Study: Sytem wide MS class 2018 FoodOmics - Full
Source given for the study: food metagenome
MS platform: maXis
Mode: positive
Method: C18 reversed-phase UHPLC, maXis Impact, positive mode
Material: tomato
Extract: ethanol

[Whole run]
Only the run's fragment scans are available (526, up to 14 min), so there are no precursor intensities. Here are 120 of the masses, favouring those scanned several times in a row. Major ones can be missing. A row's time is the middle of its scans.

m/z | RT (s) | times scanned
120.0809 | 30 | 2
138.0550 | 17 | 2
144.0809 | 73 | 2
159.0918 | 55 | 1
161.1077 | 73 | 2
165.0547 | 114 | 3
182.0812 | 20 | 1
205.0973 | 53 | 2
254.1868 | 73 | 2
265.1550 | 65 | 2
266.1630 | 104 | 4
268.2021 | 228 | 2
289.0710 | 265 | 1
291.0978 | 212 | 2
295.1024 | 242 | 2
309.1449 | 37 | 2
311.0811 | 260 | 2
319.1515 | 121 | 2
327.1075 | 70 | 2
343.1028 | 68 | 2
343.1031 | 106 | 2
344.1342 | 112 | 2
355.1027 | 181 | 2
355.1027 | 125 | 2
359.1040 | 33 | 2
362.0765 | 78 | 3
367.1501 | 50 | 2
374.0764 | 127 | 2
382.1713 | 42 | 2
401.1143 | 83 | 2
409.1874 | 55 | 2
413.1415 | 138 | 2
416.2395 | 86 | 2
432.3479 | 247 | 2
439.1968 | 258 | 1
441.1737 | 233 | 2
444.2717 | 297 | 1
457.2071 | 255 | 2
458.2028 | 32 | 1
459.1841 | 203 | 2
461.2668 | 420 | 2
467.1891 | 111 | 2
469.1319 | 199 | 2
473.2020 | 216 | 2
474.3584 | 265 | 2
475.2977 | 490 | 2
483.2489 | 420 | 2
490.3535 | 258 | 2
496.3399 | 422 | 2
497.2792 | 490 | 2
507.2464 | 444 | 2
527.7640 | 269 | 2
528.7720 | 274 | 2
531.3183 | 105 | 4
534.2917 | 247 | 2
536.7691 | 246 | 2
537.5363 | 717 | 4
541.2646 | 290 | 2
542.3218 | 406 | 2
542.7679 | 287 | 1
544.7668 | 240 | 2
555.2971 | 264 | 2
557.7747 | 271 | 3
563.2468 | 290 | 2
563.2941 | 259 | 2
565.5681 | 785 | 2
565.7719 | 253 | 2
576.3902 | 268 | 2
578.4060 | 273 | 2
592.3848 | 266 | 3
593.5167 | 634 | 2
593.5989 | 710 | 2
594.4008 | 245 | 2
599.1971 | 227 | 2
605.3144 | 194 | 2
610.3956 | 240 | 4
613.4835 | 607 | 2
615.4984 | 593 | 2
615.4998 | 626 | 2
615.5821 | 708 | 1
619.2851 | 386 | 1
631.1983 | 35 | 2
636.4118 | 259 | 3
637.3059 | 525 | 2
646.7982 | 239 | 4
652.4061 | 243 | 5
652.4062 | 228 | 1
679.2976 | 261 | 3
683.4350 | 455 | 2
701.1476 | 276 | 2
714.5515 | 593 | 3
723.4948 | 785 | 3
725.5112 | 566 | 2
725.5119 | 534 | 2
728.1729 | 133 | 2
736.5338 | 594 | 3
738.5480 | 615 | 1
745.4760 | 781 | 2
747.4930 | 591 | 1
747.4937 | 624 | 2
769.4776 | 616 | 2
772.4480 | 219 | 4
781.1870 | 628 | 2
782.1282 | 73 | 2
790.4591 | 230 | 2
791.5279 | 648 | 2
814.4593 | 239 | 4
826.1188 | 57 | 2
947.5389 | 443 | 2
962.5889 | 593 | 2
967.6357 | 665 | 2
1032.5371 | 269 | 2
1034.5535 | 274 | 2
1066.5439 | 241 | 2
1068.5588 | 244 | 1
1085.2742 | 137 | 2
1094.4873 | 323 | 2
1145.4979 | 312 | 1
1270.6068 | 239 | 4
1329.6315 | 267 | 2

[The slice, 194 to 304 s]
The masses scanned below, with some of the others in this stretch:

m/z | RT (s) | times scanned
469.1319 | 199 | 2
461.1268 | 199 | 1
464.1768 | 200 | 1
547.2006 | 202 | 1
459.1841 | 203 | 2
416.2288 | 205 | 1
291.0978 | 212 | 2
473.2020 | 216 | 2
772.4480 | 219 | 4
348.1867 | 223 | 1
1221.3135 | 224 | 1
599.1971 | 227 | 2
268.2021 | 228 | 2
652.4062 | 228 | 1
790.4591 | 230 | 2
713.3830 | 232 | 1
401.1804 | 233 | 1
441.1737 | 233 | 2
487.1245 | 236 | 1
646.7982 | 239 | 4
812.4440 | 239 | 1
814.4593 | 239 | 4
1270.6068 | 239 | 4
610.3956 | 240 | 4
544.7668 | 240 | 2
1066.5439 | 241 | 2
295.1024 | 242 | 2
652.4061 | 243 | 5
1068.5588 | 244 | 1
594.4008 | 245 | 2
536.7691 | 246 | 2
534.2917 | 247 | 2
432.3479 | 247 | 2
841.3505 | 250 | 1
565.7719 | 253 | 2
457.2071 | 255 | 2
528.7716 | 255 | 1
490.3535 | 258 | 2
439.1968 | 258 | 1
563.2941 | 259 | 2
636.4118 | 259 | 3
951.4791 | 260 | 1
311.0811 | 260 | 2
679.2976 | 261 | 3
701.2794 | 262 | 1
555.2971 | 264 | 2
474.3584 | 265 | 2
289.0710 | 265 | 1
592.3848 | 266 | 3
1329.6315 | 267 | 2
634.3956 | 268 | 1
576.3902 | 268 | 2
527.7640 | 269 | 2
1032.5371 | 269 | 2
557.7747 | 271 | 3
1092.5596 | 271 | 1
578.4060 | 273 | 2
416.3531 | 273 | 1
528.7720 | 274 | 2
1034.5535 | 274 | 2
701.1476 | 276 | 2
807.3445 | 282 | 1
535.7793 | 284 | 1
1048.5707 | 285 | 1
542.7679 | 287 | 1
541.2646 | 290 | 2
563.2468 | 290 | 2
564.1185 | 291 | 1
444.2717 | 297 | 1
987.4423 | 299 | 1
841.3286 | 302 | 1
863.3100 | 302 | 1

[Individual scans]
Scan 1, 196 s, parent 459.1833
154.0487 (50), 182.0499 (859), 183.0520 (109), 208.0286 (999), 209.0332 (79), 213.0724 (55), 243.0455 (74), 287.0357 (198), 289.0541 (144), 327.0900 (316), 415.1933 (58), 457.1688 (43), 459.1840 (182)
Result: Tentative composition C19H32NaO11+. A better scan would help confirm this.
Peak assignments:
  m/z 289.0541 C9H14NaO9+ loss of C10H18O2
  m/z 327.0900 C9H20NaO11+ loss of C10H12
  m/z 415.1933 C18H32NaO9+ loss of CO2
  m/z 459.1840 precursor

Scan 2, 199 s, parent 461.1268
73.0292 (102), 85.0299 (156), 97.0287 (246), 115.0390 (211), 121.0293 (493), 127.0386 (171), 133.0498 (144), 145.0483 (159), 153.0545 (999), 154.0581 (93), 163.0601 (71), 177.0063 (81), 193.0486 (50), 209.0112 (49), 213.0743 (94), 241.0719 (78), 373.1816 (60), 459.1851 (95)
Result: Ion C17H26NaO13+, likely [M+Na]+ of C17H26O13; structure open. A better scan would help confirm this.
Peak assignments:
  m/z 73.0292 C3H5O2+
  m/z 97.0287 C5H5O2+
  m/z 115.0390 C5H7O3+
  m/z 121.0293 C7H5O2+
  m/z 127.0386 C6H7O3+
  m/z 133.0498 C5H9O4+
  m/z 153.0545 C8H9O3+
  m/z 163.0601 C6H11O5+
  m/z 213.0743 C8H14NaO5+

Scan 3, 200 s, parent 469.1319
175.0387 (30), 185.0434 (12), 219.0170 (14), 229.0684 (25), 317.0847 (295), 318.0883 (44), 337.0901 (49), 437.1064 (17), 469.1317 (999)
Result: [M+Na]+ of C19H26O12; probably Gaultherin, COC(=O)c1ccccc1OC1OC(COC2OCC(O)C(O)C2O)C(O)C(O)C1O or a near isomer. Class: Organooxygen compounds.
Possible structures for C19H26O12 [M+Na]+ (probability):
  Gaultherin, COC(=O)c1ccccc1OC1OC(COC2OCC(O)C(O)C2O)C(O)C(O)C1O (0.40)
  something else (0.60)
Peak assignments:
  m/z 175.0387 C10H7O3+
  m/z 229.0684 C8H14NaO6+
  m/z 317.0847 C11H18NaO9+ loss of C8H8O3
  m/z 337.0901 C14H18NaO8+ loss of C5H8O4
  m/z 437.1064 C18H22NaO11+ loss of CH4O
  m/z 469.1317 precursor

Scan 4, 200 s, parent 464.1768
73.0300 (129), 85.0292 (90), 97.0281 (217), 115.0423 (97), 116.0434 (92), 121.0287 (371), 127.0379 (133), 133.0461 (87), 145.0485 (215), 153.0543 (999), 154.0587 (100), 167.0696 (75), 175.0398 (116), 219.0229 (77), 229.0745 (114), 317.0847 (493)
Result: Appears at about the same time as scan 3, and the two masses fit one molecule, C19H26O12, as [M+Na]+ there and [M+NH4]+ here. [M+NH4]+ of C19H26O12; probably Gaultherin, COC(=O)c1ccccc1OC1OC(COC2OCC(O)C(O)C2O)C(O)C(O)C1O or a near isomer.
Possible structures for C19H26O12 [M+NH4]+ (probability):
  Gaultherin, COC(=O)c1ccccc1OC1OC(COC2OCC(O)C(O)C2O)C(O)C(O)C1O (0.28)
  something else (0.72)
Peak assignments:
  m/z 85.0292 C4H5O2+
  m/z 97.0281 C5H5O2+
  m/z 121.0287 C7H5O2+
  m/z 153.0543 C8H9O3+
  m/z 167.0696 C9H11O3+
  m/z 175.0398 C10H7O3+

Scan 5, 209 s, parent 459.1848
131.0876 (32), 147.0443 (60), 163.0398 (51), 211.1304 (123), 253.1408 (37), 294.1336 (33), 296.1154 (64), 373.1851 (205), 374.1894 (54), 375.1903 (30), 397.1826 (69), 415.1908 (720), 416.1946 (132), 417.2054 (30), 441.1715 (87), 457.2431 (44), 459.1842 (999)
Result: Composition C19H32NaO11+; not identified further. A better scan would help confirm this.

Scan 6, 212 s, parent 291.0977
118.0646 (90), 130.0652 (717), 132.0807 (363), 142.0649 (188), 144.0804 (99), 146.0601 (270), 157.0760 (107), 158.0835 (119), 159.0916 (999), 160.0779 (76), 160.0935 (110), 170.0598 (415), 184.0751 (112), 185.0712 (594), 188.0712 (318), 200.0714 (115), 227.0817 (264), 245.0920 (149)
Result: [M+H]+ of C14H14N2O5; best candidate, uncertain: Malonyltryptophan, O=C(O)CC(=O)NC(Cc1c[nH]c2ccccc12)C(=O)O. Class: Carboxylic acids and derivatives.
Possible structures for C14H14N2O5 [M+H]+ (probability):
  Malonyltryptophan, O=C(O)CC(=O)NC(Cc1c[nH]c2ccccc12)C(=O)O (0.67)
  something else (0.33)
Peak assignments:
  m/z 118.0646 C8H8N+ loss of C6H7NO5
  m/z 130.0652 C9H8N+ loss of C5H7NO5
  m/z 132.0807 C9H10N+ loss of C5H5NO5
  m/z 142.0649 C10H8N+ loss of C4H7NO5
  m/z 144.0804 C10H10N+ loss of C4H5NO5
  m/z 146.0601 C9H8NO+ loss of C5H7NO4
  m/z 157.0760 C10H9N2+ loss of C4H6O5
  m/z 158.0835 C10H10N2+•
  m/z 159.0916 C10H11N2+ loss of C4H4O5
  m/z 170.0598 C11H8NO+ loss of C3H7NO4
  m/z 184.0751 C12H10NO+ loss of C2H5NO4
  m/z 185.0712 C11H9N2O+ loss of C3H6O4
  m/z 188.0712 C11H10NO2+ loss of C3H5NO3
  m/z 200.0714 C12H10NO2+ loss of C2H5NO3
  m/z 227.0817 C13H11N2O2+ loss of CH2O2 + H2O
  m/z 245.0920 C13H13N2O3+ loss of CH2O2

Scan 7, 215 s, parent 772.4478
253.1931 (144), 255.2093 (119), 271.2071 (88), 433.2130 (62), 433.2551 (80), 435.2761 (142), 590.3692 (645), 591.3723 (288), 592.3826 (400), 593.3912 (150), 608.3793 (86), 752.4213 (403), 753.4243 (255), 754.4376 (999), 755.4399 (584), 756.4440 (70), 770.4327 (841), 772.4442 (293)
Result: Tentative composition C39H66NO14+.

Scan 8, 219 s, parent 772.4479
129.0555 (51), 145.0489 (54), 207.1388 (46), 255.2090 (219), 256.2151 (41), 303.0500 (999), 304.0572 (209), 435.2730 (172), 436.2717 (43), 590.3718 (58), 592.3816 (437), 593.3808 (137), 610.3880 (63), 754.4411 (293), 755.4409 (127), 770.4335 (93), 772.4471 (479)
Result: Tentative composition C39H66NO14+. A better scan would help confirm this.
Peak assignments:
  m/z 129.0555 C6H9O3+
  m/z 145.0489 C6H9O4+
  m/z 207.1388 C13H19O2+
  m/z 303.0500 C15H11O7+
  m/z 304.0572 C15H12O7+•
  m/z 772.4471 precursor

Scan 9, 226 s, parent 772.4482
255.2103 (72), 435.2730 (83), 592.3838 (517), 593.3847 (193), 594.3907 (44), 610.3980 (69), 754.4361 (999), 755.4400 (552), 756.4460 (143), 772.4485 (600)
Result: Ion C39H66NO14+, likely [M+H]+ of C39H65NO14; structure open. Class: Steroids and steroid derivatives.
Peak assignments:
  m/z 255.2103 C19H27+
  m/z 435.2730 C25H39O6+
  m/z 592.3838 C33H54NO8+ loss of C6H12O6
  m/z 754.4361 C39H64NO13+ loss of H2O
  m/z 772.4485 precursor

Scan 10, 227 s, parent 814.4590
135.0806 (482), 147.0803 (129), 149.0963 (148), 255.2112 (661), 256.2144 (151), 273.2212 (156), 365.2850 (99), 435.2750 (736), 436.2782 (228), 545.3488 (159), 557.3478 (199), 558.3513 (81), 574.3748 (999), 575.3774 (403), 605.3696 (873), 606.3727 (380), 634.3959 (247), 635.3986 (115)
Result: Losses from the precursor: C6H12O6 to 634.3959. Small ions: 149.0963 C10H13O+, 135.0806 C9H11O+. No formula scored well. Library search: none.

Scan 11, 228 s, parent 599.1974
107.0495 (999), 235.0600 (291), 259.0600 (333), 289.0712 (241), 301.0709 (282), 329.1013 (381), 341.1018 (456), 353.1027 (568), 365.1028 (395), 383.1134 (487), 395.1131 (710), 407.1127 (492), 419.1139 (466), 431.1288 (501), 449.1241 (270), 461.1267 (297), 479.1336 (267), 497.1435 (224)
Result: [M+H]+ of C27H34O15, probably Phloretin + C-Hex, C-Hex, O=C(CCc1ccc(O)cc1)c1c(O)c(C2OC(CO)C(O)C(O)C2O)c(O)c(C2OC(CO)C(O)C(O)C2O)c1O.
Possible structures for C27H34O15 [M+H]+ (probability):
  Phloretin + C-Hex, C-Hex, O=C(CCc1ccc(O)cc1)c1c(O)c(C2OC(CO)C(O)C(O)C2O)c(O)c(C2OC(CO)C(O)C(O)C2O)c1O (0.76)
  O=C(CCc1cc(C2OC(CO)C(O)C(O)C2O)c(O)c(C2OC(CO)C(O)C(O)C2O)c1)c1c(O)cc(O)cc1O (0.04)
  something else (0.20)
Peak assignments:
  m/z 107.0495 C7H7O+ hydroxybenzyl
  m/z 235.0600 C12H11O5+
  m/z 259.0600 C14H11O5+
  m/z 289.0712 C15H13O6+
  m/z 301.0709 C16H13O6+
  m/z 329.1013 C18H17O6+
  m/z 341.1018 C19H17O6+
  m/z 419.1139 C24H19O7+
  m/z 449.1241 C25H21O8+
  m/z 479.1336 C26H23O9+
  m/z 497.1435 C26H25O10+

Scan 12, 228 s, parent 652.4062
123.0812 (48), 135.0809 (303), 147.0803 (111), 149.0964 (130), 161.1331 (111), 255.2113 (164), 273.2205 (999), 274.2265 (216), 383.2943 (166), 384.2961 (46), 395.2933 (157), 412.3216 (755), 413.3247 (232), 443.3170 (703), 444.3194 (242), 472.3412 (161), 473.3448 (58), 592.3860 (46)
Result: Tentative composition C35H58NO10+.
Peak assignments:
  m/z 123.0812 C8H11O+
  m/z 135.0809 C9H11O+
  m/z 147.0803 C10H11O+
  m/z 149.0964 C10H13O+
  m/z 161.1331 C12H17+
  m/z 255.2113 C19H27+
  m/z 273.2205 C19H29O+
  m/z 383.2943 C26H39O2+
  m/z 412.3216 C27H42NO2+
  m/z 443.3170 C28H43O4+
  m/z 472.3412 C29H46NO4+ loss of C6H12O6
  m/z 592.3860 C33H54NO8+ loss of C2H4O2

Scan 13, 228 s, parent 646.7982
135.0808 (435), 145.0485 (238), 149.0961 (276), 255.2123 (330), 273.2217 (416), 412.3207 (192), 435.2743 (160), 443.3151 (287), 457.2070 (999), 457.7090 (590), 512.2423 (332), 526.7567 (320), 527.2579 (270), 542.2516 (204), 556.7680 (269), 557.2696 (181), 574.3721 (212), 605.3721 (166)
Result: Small ions: 149.0961 C10H13O+, 135.0808 C9H11O+. No formula scored well. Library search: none.

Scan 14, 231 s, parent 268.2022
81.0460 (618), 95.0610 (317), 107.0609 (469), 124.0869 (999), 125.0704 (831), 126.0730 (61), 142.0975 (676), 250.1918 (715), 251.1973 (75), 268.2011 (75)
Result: [M+H]+ of C14H25N3O2; best candidate, uncertain: CCCCCCCC(=O)NC(CO)Cc1cnc[nH]1. Class: Fatty Acyls.
Possible structures for C14H25N3O2 [M+H]+ (probability):
  CCCCCCCC(=O)NC(CO)Cc1cnc[nH]1 (0.64)
  something else (0.36)
Peak assignments:
  m/z 95.0610 C5H7N2+ loss of C9H19NO2
  m/z 107.0609 C6H7N2+ loss of C8H19NO2
  m/z 124.0869 C6H10N3+ loss of C8H16O2
  m/z 125.0704 C6H9N2O+ loss of C8H17NO
  m/z 142.0975 C6H12N3O+ loss of C8H14O
  m/z 250.1918 C14H24N3O+ loss of H2O
  m/z 268.2011 precursor

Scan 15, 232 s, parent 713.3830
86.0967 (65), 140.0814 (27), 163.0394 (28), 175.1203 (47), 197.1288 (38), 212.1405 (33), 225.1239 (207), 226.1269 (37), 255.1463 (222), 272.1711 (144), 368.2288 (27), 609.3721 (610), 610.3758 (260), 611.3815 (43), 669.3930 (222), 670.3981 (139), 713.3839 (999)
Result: Losses from the precursor: CO2 to 669.3930. Small ions: 86.0967 C5H12N+. No formula scored well. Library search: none.

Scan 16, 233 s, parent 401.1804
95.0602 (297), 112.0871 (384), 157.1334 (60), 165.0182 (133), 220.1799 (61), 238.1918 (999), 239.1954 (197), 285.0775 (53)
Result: Small ions: 157.1334 C8H17N2O+, 112.0871 C5H10N3+, 95.0602 C5H7N2+. No formula scored well. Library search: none.

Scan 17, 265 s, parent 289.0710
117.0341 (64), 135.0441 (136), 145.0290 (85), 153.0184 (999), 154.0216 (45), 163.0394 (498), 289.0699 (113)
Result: Level 2: Eriodictyol | C15H12O6 | [M+H]+ | O=C1CC(c2ccc(O)c(O)c2)Oc2cc(O)cc(O)c21 The spectrum does not separate it from O=C1c2cc(O)cc(O)c2OCC1c1ccc(O)c(O)c1.
Peak assignments:
  m/z 117.0341 C8H5O+ loss of C7H8O5
  m/z 135.0441 C8H7O2+ loss of C7H6O4
  m/z 145.0290 C9H5O2+ loss of C6H8O4
  m/z 153.0184 C7H5O4+ loss of C8H8O2
  m/z 163.0394 C9H7O3+ loss of C6H6O3
  m/z 289.0699 precursor

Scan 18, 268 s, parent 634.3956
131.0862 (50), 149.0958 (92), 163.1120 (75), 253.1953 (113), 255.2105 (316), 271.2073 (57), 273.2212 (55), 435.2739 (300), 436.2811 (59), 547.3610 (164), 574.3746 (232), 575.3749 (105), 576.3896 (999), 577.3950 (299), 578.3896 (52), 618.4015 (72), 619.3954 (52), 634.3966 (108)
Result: Ion C35H56NO9+, likely [M+H]+ of C35H55NO9; structure open.
Possible structures for C35H55NO9 [M+H]+ (probability):
  CC(=O)OC1CC(C)CNC12OC1CC3C4CC=C5CC(OC6OC(CO)C(O)C(O)C6O)CCC5(C)C4CCC3(C)C1C2C (in silico) (0.15)
  something else (0.85)
Peak assignments:
  m/z 131.0862 C10H11+
  m/z 149.0958 C10H13O+
  m/z 163.1120 C11H15O+
  m/z 253.1953 C19H25+
  m/z 255.2105 C19H27+
  m/z 273.2212 C19H29O+
  m/z 435.2739 C25H39O6+ loss of C10H17NO3
  m/z 574.3746 C33H52NO7+ loss of C2H4O2
  m/z 576.3896 C33H54NO7+ loss of C2H2O2
  m/z 634.3966 precursor

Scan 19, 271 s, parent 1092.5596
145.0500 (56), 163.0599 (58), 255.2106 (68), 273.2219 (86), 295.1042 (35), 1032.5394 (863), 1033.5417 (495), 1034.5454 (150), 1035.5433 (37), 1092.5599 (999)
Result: Tentative composition C52H86NO23+.
Possible structures for C52H85NO23 [M+H]+ (probability):
  CC(=O)OC1CC(C)CNC12OC1CC3C4CCC5CC(OC6OC(CO)C(OC7OC(CO)C(O)C(OC8OCC(O)C(O)C8O)C7OC7OC(CO)C(O)C(O)C7O)C(O)C6O)CCC5(C)C4CCC3(C)C1C2C (0.40)
  something else (0.60)
Peak assignments:
  m/z 145.0500 C6H9O4+
  m/z 163.0599 C6H11O5+
  m/z 255.2106 C19H27+
  m/z 273.2219 C19H29O+
  m/z 1032.5394 C50H82NO21+ loss of C2H4O2
  m/z 1092.5599 precursor

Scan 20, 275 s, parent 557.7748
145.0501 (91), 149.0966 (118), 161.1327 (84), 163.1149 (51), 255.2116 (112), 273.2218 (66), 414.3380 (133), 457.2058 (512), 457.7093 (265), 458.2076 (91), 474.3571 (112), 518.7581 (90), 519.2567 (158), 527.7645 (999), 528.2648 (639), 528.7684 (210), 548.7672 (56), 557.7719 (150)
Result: Losses from the precursor: CH2O to 527.7645. Small ions: 161.1327 C12H17+, 145.0501 C6H9O4+. No formula scored well. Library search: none.

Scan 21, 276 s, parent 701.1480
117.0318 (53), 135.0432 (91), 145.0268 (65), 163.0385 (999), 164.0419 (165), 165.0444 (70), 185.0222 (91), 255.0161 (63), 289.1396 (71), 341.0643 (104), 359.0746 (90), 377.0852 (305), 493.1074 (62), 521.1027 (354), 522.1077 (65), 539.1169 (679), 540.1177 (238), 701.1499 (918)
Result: [M+Na]+ of C34H30O15; best candidate, uncertain: 3,4,5-tricaffeoylquinic acid, O=C(C=Cc1ccc(O)c(O)c1)OC1CC(O)(C(=O)O)CC(OC(=O)C=Cc2ccc(O)c(O)c2)C1OC(=O)C=Cc1ccc(O)c(O)c1. Class: Organooxygen compounds.
Possible structures for C34H30O15 [M+Na]+ (probability):
  3,4,5-tricaffeoylquinic acid, O=C(C=Cc1ccc(O)c(O)c1)OC1CC(O)(C(=O)O)CC(OC(=O)C=Cc2ccc(O)c(O)c2)C1OC(=O)C=Cc1ccc(O)c(O)c1 (0.52)
  1,3,5-Tricaffeoylquinic acid, O=C(C=Cc1ccc(O)c(O)c1)OC1CC(OC(=O)C=Cc2ccc(O)c(O)c2)(C(=O)O)CC(OC(=O)C=Cc2ccc(O)c(O)c2)C1O (0.11)
  O=C(C=Cc1ccc(O)c(O)c1)OC1CC(OC(=O)C=Cc2ccc(O)c(O)c2)(C(=O)O)CC(O)C1OC(=O)C=Cc1ccc(O)c(O)c1 (0.05)
  O=C(C=Cc1ccc(O)c(O)c1)OC1CCC(O)(C(=O)O)C(OC(=O)C=Cc2ccc(O)c(O)c2)C1OC(=O)C=Cc1ccc(O)c(O)c1 (0.05)
  something else (0.27)
Peak assignments:
  m/z 117.0318 C6H6NaO+
  m/z 135.0432 C8H7O2+
  m/z 145.0268 C7H6NaO2+
  m/z 163.0385 C9H7O3+
  m/z 341.0643 C16H14NaO7+
  m/z 359.0746 C16H16NaO8+
  m/z 377.0852 C16H18NaO9+
  m/z 493.1074 C33H17O5+
  m/z 539.1169 C25H24NaO12+ loss of C9H6O3
  m/z 701.1499 precursor

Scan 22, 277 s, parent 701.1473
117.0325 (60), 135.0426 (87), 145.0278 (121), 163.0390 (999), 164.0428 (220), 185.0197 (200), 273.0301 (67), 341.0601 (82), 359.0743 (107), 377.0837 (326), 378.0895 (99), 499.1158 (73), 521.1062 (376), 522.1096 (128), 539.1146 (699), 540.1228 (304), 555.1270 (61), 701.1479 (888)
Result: [M+Na]+ of C34H30O15; best candidate, uncertain: 3,4,5-tricaffeoylquinic acid, O=C(C=Cc1ccc(O)c(O)c1)OC1CC(O)(C(=O)O)CC(OC(=O)C=Cc2ccc(O)c(O)c2)C1OC(=O)C=Cc1ccc(O)c(O)c1. Class: Organooxygen compounds.
Possible structures for C34H30O15 [M+Na]+ (probability):
  3,4,5-tricaffeoylquinic acid, O=C(C=Cc1ccc(O)c(O)c1)OC1CC(O)(C(=O)O)CC(OC(=O)C=Cc2ccc(O)c(O)c2)C1OC(=O)C=Cc1ccc(O)c(O)c1 (0.52)
  1,3,5-Tricaffeoylquinic acid, O=C(C=Cc1ccc(O)c(O)c1)OC1CC(OC(=O)C=Cc2ccc(O)c(O)c2)(C(=O)O)CC(OC(=O)C=Cc2ccc(O)c(O)c2)C1O (0.11)
  O=C(C=Cc1ccc(O)c(O)c1)OC1CC(OC(=O)C=Cc2ccc(O)c(O)c2)(C(=O)O)CC(O)C1OC(=O)C=Cc1ccc(O)c(O)c1 (0.05)
  O=C(C=Cc1ccc(O)c(O)c1)OC1CCC(O)(C(=O)O)C(OC(=O)C=Cc2ccc(O)c(O)c2)C1OC(=O)C=Cc1ccc(O)c(O)c1 (0.05)
  something else (0.27)
Peak assignments:
  m/z 135.0426 C6H8NaO2+
  m/z 145.0278 C9H5O2+
  m/z 163.0390 C9H7O3+
  m/z 359.0743 C16H16NaO8+
  m/z 377.0837 C16H18NaO9+
  m/z 499.1158 C30H20NaO6+
  m/z 521.1062 C25H22NaO11+ loss of C9H8O4
  m/z 540.1228 C25H25NaO12+•
  m/z 555.1270 C29H24NaO10+ loss of C5H6O5
  m/z 701.1479 precursor

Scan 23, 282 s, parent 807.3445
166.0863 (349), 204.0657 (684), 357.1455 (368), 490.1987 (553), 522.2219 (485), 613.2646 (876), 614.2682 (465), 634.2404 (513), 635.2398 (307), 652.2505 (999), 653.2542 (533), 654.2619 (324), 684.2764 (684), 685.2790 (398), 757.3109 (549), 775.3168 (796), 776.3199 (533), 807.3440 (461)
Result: Tentatively C=CC1=C(C)C(Cc2[nH]c(C3c4[nH]c(Cc5[nH]c(C=O)c(C)c5CCOC5OC(CO)C(O)C(O)C5O)c(C)c4C(=O)C3C(=O)OC)c(CCC(=O)O)c2C)NC1=O or a related isomer (C41H50N4O13, [M+H]+). Class: Tetrapyrroles and derivatives.
Peak assignments:
  m/z 166.0863 C9H12NO2+
  m/z 204.0657 C11H10NO3+
  m/z 357.1455 C19H21N2O5+
  m/z 522.2219 C25H34N2O10+•
  m/z 634.2404 C33H36N3O10+ loss of C8H15NO3
  m/z 652.2505 C33H38N3O11+ loss of C8H13NO2
  m/z 684.2764 C34H42N3O12+ loss of C7H9NO
  m/z 775.3168 C40H47N4O12+ loss of CH4O
  m/z 807.3440 precursor

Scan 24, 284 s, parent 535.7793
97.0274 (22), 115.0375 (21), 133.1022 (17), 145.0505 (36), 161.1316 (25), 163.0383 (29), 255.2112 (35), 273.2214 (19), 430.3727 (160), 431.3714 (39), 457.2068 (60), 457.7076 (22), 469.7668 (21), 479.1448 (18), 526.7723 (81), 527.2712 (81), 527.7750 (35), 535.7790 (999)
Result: Small ions: 145.0505 C7H5N4+. No formula scored well. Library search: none.

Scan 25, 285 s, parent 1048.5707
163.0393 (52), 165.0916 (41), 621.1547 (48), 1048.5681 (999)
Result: Tentative composition C51H86NO21+. A better scan would help confirm this.
Peak assignments:
  m/z 163.0393 C9H7O3+
  m/z 165.0916 C10H13O2+
  m/z 621.1547 C24H31NO18+•
  m/z 1048.5681 precursor

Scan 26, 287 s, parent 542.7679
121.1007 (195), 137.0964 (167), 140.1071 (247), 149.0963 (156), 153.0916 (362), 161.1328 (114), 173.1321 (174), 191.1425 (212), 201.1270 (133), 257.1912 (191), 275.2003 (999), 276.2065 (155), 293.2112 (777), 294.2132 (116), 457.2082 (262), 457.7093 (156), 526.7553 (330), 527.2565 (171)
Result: Small ions: 173.1321 C13H17+, 161.1328 C12H17+, 153.0916 C9H13O2+, 149.0963 C10H13O+, 140.1071 C8H14NO+, 137.0964 C9H13O+. No formula scored well. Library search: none.

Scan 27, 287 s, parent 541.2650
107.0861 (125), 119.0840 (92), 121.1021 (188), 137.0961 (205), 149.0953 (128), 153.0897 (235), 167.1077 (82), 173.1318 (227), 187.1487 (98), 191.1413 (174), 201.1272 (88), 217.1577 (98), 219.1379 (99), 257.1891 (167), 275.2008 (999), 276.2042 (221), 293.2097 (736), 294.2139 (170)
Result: Ion C27H41O11+, likely [M+H]+ of C27H40O11; structure open. Another ion of the same compound would help confirm this.
Peak assignments:
  m/z 107.0861 C8H11+
  m/z 121.1021 C9H13+
  m/z 137.0961 C9H13O+
  m/z 149.0953 C10H13O+
  m/z 167.1077 C10H15O2+
  m/z 173.1318 C13H17+
  m/z 187.1487 C14H19+
  m/z 201.1272 C14H17O+
  m/z 219.1379 C14H19O2+
  m/z 275.2008 C18H27O2+

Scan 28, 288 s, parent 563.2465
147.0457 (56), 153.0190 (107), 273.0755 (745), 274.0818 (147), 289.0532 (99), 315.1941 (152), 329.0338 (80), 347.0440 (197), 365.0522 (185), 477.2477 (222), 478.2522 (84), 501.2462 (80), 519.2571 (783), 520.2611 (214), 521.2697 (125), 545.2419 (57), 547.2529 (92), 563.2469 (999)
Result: Comes out with scan 27, and together they fit one molecule, C27H40O11, as [M+H]+ there and [M+Na]+ here. The ion is then C27H40NaO11+.
Peak assignments:
  m/z 153.0190 C7H5O4+
  m/z 273.0755 C15H13O5+
  m/z 289.0532 C9H14NaO9+
  m/z 315.1941 C18H28NaO3+
  m/z 477.2477 C26H37O8+ loss of CH3NaO3
  m/z 501.2462 C26H38NaO8+ loss of CH2O3
  m/z 519.2571 C26H40NaO9+ loss of CO2
  m/z 563.2469 precursor

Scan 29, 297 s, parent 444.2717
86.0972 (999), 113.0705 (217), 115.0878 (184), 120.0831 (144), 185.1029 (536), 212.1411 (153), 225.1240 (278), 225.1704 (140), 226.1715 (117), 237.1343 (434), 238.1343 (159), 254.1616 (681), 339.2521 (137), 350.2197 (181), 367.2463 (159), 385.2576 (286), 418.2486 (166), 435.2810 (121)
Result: Small ions: 113.0705 C5H9N2O+. No formula scored well. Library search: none.

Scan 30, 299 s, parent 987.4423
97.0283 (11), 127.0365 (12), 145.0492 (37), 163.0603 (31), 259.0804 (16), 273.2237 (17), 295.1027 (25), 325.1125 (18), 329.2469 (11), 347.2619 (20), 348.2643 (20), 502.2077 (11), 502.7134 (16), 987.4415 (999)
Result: Ion C45H72NaO22+, likely [M+Na]+ of C45H72O22; structure open. Another ion of the same compound would help confirm this.
Peak assignments:
  m/z 97.0283 C5H5O2+
  m/z 127.0365 C4H8NaO3+
  m/z 145.0492 C6H9O4+
  m/z 163.0603 C6H11O5+
  m/z 259.0804 C11H15O7+
  m/z 295.1027 C11H19O9+
  m/z 325.1125 C12H21O10+
  m/z 329.2469 C22H33O2+
  m/z 987.4415 precursor

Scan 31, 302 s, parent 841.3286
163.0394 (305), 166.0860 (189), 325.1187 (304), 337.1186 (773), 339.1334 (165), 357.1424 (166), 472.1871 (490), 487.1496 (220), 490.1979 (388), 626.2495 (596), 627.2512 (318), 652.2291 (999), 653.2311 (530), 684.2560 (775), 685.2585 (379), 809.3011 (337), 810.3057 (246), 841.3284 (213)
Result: Tentative composition C44H49N4O13+.
Peak assignments:
  m/z 163.0394 C9H7O3+
  m/z 166.0860 C9H12NO2+
  m/z 325.1187 C18H17N2O4+
  m/z 337.1186 C19H17N2O4+
  m/z 339.1334 C19H19N2O4+
  m/z 357.1424 C16H23NO8+•
  m/z 472.1871 C27H26N3O5+
  m/z 487.1496 C27H23N2O7+
  m/z 490.1979 C27H28N3O6+
  m/z 626.2495 C35H36N3O8+
  m/z 627.2512 C27H39N4O13+
  m/z 652.2291 C36H34N3O9+ loss of C8H15NO4
  m/z 684.2560 C37H38N3O10+ loss of C7H11NO3
  m/z 809.3011 C43H45N4O12+ loss of CH4O
  m/z 841.3284 precursor

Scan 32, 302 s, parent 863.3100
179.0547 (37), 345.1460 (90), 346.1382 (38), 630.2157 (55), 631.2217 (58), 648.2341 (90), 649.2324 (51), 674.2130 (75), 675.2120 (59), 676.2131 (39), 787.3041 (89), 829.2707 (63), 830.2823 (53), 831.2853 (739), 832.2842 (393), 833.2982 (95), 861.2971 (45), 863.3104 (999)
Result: Losses from the precursor: CH2O to 833.2982, CH4O to 831.2853. No formula scored well. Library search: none.

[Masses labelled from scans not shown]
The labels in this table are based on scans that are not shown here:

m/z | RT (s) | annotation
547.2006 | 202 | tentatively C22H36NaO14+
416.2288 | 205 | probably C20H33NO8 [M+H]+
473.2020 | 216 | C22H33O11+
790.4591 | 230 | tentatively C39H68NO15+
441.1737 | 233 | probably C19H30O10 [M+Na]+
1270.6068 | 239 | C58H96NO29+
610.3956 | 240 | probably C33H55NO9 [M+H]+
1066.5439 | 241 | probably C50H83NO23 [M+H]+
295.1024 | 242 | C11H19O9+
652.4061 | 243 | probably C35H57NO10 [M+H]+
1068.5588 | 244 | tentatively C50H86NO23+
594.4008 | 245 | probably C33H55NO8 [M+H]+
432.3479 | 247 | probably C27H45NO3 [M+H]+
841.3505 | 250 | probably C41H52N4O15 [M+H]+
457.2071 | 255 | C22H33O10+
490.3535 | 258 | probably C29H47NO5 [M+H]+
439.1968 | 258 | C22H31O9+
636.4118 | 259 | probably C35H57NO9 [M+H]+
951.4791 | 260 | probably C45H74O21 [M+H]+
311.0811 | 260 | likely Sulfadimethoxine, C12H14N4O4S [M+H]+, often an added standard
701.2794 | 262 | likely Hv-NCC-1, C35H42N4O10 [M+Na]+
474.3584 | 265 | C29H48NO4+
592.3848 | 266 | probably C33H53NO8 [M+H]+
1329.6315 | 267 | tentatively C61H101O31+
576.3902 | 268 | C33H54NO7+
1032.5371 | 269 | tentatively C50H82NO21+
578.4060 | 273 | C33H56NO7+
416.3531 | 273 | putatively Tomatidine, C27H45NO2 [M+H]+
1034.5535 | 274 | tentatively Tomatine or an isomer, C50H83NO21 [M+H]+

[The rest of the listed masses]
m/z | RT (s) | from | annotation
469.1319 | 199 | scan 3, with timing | probably [M+Na]+ of the molecule that gives 464.1768 (likely Gaultherin or an isomer)
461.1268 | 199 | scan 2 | probably C17H26O13 [M+Na]+
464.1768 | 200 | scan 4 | likely Gaultherin or an isomer, C19H26O12 [M+NH4]+
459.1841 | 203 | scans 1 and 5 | tentatively C19H32NaO11+
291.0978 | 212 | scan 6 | tentatively Malonyltryptophan, C14H14N2O5 [M+H]+
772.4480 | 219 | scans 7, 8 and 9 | probably C39H65NO14 [M+H]+
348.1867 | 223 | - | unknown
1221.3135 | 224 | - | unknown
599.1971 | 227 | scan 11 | likely Phloretin + C-Hex, C-Hex, C27H34O15 [M+H]+
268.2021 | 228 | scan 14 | tentatively CCCCCCCC(=O)NC(CO)Cc1cnc[nH]1, C14H25N3O2 [M+H]+
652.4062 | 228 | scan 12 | tentatively C35H58NO10+
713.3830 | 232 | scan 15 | unknown
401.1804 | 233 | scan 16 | unknown
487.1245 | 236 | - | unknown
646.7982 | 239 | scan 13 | unknown
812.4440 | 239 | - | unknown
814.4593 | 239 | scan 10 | unknown
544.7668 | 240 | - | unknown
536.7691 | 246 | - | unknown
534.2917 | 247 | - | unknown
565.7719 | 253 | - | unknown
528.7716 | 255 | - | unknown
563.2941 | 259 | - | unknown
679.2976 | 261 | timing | probably [M+H]+ of the molecule that gives 701.2794 (likely Hv-NCC-1)
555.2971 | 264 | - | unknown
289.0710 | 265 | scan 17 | putatively Eriodictyol or an isomer, C15H12O6 [M+H]+
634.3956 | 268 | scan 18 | probably C35H55NO9 [M+H]+
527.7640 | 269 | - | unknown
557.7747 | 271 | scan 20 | unknown
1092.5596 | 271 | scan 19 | tentatively C52H86NO23+
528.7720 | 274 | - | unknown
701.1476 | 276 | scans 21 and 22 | tentatively 3,4,5-tricaffeoylquinic acid, C34H30O15 [M+Na]+
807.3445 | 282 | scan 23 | tentatively C=CC1=C(C)C(Cc2[nH]c(C3c4[nH]c(Cc5[nH]c(C=O)c(C)c5CCOC5OC(CO)C(O)C(O)C5O)c(C)c4C(=O)C3C(=O)OC)c(CCC(=O)O)c2C)NC1=O or an isomer, C41H50N4O13 [M+H]+
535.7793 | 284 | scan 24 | unknown
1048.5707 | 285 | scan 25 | tentatively C51H86NO21+
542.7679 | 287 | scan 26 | unknown
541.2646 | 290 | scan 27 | probably C27H40O11 [M+H]+
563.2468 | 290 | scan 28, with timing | probably [M+Na]+ of the molecule that gives 541.2646 (C27H40O11)
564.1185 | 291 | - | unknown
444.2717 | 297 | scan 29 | unknown
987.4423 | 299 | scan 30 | probably C45H72O22 [M+Na]+
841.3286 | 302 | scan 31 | tentatively C44H49N4O13+
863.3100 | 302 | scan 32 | unknown

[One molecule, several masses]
- At 200 s, 2 masses probably come from one molecule, likely Gaultherin or an isomer (C19H26O12): 464.1768 [M+NH4]+ and 469.1319 [M+Na]+.
- At 262 s, 2 masses probably come from one molecule, likely Hv-NCC-1 (C35H42N4O10): 701.2794 [M+Na]+ and 679.2976 [M+H]+.
- At 290 s, 2 masses probably come from one molecule, C27H40O11: 541.2646 [M+H]+ and 563.2468 [M+Na]+.